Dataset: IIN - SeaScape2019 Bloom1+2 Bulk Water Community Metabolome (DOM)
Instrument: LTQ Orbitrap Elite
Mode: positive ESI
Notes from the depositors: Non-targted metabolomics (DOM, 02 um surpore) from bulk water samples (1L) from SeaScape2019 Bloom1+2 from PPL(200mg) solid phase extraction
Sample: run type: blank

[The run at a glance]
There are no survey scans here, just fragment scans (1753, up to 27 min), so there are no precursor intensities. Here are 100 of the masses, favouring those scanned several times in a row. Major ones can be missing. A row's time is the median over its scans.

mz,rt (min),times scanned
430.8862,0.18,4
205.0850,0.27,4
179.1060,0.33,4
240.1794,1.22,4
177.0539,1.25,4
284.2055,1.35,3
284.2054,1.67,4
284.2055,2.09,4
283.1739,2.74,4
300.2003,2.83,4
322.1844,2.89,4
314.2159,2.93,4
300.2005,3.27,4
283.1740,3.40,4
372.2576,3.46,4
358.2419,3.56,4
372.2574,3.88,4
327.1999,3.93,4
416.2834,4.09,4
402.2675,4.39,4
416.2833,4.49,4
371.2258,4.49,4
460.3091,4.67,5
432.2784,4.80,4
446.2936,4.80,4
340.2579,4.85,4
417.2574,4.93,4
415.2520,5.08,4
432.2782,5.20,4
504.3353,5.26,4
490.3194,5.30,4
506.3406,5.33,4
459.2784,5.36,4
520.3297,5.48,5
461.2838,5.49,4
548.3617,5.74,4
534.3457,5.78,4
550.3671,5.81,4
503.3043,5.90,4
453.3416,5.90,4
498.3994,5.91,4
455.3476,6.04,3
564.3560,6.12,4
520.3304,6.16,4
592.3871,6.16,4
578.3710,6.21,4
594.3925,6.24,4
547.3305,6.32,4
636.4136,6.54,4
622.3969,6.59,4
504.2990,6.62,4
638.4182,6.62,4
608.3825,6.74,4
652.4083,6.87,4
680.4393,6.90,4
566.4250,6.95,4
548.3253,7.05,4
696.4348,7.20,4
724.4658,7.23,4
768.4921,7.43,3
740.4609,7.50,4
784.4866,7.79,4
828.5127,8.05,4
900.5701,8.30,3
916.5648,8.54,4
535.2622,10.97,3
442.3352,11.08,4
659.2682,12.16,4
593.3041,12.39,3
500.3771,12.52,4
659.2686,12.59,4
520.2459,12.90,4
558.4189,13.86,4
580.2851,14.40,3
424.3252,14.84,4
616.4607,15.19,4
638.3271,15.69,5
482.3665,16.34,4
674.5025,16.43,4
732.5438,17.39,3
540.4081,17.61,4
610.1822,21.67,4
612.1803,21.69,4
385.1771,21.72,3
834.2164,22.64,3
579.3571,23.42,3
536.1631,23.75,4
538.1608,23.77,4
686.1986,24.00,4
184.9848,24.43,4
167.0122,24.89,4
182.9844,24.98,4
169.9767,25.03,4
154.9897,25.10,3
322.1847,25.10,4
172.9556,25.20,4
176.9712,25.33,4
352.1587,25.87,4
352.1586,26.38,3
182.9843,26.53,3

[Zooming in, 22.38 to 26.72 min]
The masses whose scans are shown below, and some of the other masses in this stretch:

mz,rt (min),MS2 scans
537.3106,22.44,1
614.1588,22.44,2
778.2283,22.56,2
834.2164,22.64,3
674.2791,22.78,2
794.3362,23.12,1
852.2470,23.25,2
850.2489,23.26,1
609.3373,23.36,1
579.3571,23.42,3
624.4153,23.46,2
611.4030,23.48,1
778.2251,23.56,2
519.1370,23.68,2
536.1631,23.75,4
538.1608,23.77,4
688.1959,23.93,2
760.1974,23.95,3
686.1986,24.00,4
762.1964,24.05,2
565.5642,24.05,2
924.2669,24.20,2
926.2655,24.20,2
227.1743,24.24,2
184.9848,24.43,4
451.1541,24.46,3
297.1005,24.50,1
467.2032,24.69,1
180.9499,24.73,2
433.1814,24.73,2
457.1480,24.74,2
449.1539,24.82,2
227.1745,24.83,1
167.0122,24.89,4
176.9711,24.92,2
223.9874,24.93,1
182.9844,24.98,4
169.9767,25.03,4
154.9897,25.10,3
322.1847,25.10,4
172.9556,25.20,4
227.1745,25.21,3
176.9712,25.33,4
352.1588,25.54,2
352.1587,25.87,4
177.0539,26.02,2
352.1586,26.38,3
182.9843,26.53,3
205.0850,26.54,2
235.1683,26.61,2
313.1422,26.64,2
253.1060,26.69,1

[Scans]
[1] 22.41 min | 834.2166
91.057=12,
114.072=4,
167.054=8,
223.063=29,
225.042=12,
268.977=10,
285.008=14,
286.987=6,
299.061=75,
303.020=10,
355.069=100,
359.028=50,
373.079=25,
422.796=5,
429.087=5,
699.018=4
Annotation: Likely siloxane background ion. (p = 0.95)

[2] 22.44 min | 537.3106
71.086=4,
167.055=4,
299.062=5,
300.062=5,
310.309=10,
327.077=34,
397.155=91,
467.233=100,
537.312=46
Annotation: Ion C33H46O4P+, likely [M+H]+ of C33H45O4P; structure open. (p = 0.77).
Candidates for C33H45O4P [M+H]+, with the chance of each: tris[4-(2-methylbutan-2-yl)phenyl] phosphate, CCC(C)(C)c1ccc(OP(=O)(Oc2ccc(C(C)(C)CC)cc2)Oc2ccc(C(C)(C)CC)cc2)cc1, p=49%; tris[2-(2-methylbutan-2-yl)phenyl] phosphate, CCC(C)(C)c1ccccc1OP(=O)(Oc1ccccc1C(C)(C)CC)Oc1ccccc1C(C)(C)CC, p=5%; something else, p=46%

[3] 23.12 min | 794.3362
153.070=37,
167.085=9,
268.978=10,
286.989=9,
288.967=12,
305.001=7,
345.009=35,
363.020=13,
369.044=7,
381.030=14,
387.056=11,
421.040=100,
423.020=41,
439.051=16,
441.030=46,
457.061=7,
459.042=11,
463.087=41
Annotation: Small ions: 167.085 C13H11+, 153.070 C12H9+.

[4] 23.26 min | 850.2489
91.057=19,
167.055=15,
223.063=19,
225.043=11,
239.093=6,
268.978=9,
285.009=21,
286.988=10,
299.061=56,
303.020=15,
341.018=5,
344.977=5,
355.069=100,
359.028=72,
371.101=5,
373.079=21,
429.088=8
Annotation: Likely siloxane background ion. (p = 0.95)

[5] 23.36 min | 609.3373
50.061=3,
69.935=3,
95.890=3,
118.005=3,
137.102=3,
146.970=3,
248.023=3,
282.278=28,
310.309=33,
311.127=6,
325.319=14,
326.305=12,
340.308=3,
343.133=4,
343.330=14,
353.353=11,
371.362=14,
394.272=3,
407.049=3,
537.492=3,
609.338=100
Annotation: Ion formula C34H50NaO8+; adduct and structure open. Another ion of the same compound would help confirm this.

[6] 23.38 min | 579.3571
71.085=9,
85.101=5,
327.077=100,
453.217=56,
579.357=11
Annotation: Ion C36H52O4P+, likely [M+H]+ of C36H51O4P; structure open. (p = 0.97). Class: Organic phosphoric acids and derivatives.
Candidates for C36H51O4P [M+H]+, with the chance of each: bis(4-nonylphenyl) phenyl phosphate, CCCCCCCCCc1ccc(OP(=O)(Oc2ccccc2)Oc2ccc(CCCCCCCCC)cc2)cc1, p=5%; bis(2-nonylphenyl) phenyl phosphate, CCCCCCCCCc1ccccc1OP(=O)(Oc1ccccc1)Oc1ccccc1CCCCCCCCC, p=5%; something else, p=90%

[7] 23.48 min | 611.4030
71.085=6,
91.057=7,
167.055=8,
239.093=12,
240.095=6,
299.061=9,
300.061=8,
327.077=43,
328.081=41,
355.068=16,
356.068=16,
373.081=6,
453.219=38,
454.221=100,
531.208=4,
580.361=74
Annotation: Losses from the precursor: CH5N to 580.361. Best ion formula, uncertain: C36H55N2O6+. (p = 0.59)

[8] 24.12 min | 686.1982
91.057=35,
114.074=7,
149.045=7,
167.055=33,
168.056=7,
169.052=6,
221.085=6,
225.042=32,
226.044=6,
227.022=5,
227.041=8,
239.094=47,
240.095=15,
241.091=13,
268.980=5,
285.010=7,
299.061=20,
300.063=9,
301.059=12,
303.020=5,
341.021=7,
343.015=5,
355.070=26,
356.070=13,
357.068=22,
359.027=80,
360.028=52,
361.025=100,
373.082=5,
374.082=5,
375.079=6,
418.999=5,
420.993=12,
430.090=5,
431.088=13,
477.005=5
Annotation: Small ions: 168.056 C10H6N3+, 149.045 C6H5N4O+.

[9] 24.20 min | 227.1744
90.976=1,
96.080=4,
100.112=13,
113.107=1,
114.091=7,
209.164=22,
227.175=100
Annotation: Ion C12H23N2O2+, likely [M+H]+ of C12H22N2O2; structure open. (p = 0.93).
Candidates for C12H22N2O2 [M+H]+, with the chance of each: 1,8-diazacyclotetradeca-7,14-diene-7,14-diol, OC1=NCCCCCC(O)=NCCCCC1, p=41%; 1,8-diazacyclotetradecane-2,7-dione, O=C1CCCCC(=O)NCCCCCCN1, p=11%; 6-(3,4,5,6-tetrahydro-2H-azepin-7-ylamino)hexanoic acid, O=C(O)CCCCCNC1=NCCCCC1, p=6%; something else, p=42%

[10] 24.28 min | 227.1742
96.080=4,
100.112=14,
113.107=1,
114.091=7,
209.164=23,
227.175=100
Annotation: Ion formula C12H23N2O2+; adduct and structure open. (p = 0.99)

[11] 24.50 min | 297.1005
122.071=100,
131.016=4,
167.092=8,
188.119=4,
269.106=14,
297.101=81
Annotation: Losses from the precursor: CO to 269.106. Best ion formula, uncertain: C12H17N4O3S+. (p = 0.78)

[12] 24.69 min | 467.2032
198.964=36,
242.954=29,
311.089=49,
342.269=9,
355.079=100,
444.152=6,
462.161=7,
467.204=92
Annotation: Ranked ion formulas (unconfirmed): C19H35N2O9S+, score 0.33.

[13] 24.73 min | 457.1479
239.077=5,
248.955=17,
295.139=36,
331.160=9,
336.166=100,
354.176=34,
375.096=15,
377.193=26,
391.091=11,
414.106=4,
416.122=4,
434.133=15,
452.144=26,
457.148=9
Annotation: Losses from the precursor: SO3 to 377.193.

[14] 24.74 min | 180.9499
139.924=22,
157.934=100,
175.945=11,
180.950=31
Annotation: Likely inorganic or metal-containing ion. (p = 0.80)

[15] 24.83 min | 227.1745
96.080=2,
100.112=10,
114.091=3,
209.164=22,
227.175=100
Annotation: Ion C12H23N2O2+, likely [M+H]+ of C12H22N2O2; structure open. (p = 0.93).
Candidates for C12H22N2O2 [M+H]+, with the chance of each: 1,8-diazacyclotetradeca-7,14-diene-7,14-diol, OC1=NCCCCCC(O)=NCCCCC1, p=41%; 1,8-diazacyclotetradecane-2,7-dione, O=C1CCCCC(=O)NCCCCCCN1, p=11%; 6-(3,4,5,6-tetrahydro-2H-azepin-7-ylamino)hexanoic acid, O=C(O)CCCCCNC1=NCCCCC1, p=6%; something else, p=42%

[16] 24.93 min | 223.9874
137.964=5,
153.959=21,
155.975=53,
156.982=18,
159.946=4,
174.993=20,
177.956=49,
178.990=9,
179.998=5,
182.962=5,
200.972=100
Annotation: Likely inorganic or metal-containing ion. (p = 0.80)

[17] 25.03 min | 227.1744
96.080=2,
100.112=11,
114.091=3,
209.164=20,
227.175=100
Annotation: Ion C12H23N2O2+, likely [M+H]+ of C12H22N2O2; structure open. (p = 0.93).
Candidates for C12H22N2O2 [M+H]+, with the chance of each: 1,8-diazacyclotetradeca-7,14-diene-7,14-diol, OC1=NCCCCCC(O)=NCCCCC1, p=41%; 1,8-diazacyclotetradecane-2,7-dione, O=C1CCCCC(=O)NCCCCCCN1, p=11%; 6-(3,4,5,6-tetrahydro-2H-azepin-7-ylamino)hexanoic acid, O=C(O)CCCCCNC1=NCCCCC1, p=6%; something else, p=42%

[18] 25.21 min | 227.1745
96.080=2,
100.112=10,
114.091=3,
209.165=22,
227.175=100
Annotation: Ion formula C12H23N2O2+; adduct and structure open. (p = 0.99)

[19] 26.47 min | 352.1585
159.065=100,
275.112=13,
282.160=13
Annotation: Ion C14H26NO9+, likely [M+NH4]+ of C14H22O9; structure open. (p = 1.00).
Candidates for C14H22O9 [M+NH4]+, with the chance of each: [2-acetyloxy-3-(2,3-diacetyloxypropoxy)propyl] acetate, CC(=O)OCC(COCC(COC(C)=O)OC(C)=O)OC(C)=O, p=45%; CC(=O)OCC(COC(C)=O)OC(COC(C)=O)COC(C)=O, p=13%; CC(=O)OCC(COC(C)=O)OCC(COC(C)=O)OC(C)=O, p=9%; something else, p=33%

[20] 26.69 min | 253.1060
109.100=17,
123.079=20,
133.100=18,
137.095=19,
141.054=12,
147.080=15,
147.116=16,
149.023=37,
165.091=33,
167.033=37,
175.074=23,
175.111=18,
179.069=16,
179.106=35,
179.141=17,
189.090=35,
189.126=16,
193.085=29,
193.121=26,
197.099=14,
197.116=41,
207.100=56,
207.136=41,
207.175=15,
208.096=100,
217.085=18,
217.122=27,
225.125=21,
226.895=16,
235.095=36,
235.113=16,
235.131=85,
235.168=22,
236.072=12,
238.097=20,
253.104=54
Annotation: Losses from the precursor: H2O to 235.095, CH2O2 to 207.100, CH2O2 + H2O to 189.090, C2H2O3 to 179.106. Best ion formula, uncertain: C13H17O5+.

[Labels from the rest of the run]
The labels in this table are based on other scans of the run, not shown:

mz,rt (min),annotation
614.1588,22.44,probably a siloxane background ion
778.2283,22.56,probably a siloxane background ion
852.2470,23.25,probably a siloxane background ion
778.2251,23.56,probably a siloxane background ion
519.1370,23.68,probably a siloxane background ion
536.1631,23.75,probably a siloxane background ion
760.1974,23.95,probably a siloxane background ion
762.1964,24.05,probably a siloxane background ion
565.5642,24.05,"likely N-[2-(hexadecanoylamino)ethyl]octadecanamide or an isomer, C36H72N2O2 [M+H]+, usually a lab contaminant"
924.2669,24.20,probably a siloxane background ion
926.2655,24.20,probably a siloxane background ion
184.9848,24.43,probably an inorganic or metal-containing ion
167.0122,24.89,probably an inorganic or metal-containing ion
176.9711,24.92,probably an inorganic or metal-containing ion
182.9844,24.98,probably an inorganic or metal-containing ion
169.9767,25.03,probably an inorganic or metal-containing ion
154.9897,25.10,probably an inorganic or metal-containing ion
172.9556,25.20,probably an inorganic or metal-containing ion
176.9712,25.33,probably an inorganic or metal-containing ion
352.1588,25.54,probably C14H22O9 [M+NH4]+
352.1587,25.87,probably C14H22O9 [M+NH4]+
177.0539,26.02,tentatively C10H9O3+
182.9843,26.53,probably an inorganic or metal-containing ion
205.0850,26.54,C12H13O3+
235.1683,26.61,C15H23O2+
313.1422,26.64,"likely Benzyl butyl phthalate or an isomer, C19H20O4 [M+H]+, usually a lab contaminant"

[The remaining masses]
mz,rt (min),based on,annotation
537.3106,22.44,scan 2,probably C33H45O4P [M+H]+
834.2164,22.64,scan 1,probably a siloxane background ion
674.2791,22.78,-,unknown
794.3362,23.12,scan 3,unknown
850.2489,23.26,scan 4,probably a siloxane background ion
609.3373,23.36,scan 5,probably C34H50NaO8+
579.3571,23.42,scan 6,probably C36H51O4P [M+H]+
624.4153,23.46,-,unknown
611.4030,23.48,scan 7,tentatively C36H55N2O6+
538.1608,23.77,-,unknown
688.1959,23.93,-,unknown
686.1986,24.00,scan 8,unknown
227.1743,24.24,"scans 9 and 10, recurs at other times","probably C12H22N2O2 [M+H]+ (perhaps background, or a peak's tail)"
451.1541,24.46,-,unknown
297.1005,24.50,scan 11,tentatively C12H17N4O3S+
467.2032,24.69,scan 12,unknown
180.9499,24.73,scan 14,probably an inorganic or metal-containing ion
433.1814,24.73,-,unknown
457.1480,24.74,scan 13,unknown
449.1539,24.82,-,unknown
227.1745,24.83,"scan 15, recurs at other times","probably C12H22N2O2 [M+H]+ (perhaps background, or a peak's tail)"
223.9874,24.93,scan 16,probably an inorganic or metal-containing ion
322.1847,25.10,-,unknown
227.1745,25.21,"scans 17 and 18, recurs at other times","probably C12H22N2O2 [M+H]+ (perhaps background, or a peak's tail)"
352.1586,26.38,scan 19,probably C14H22O9 [M+NH4]+
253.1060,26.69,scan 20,tentatively C13H17O5+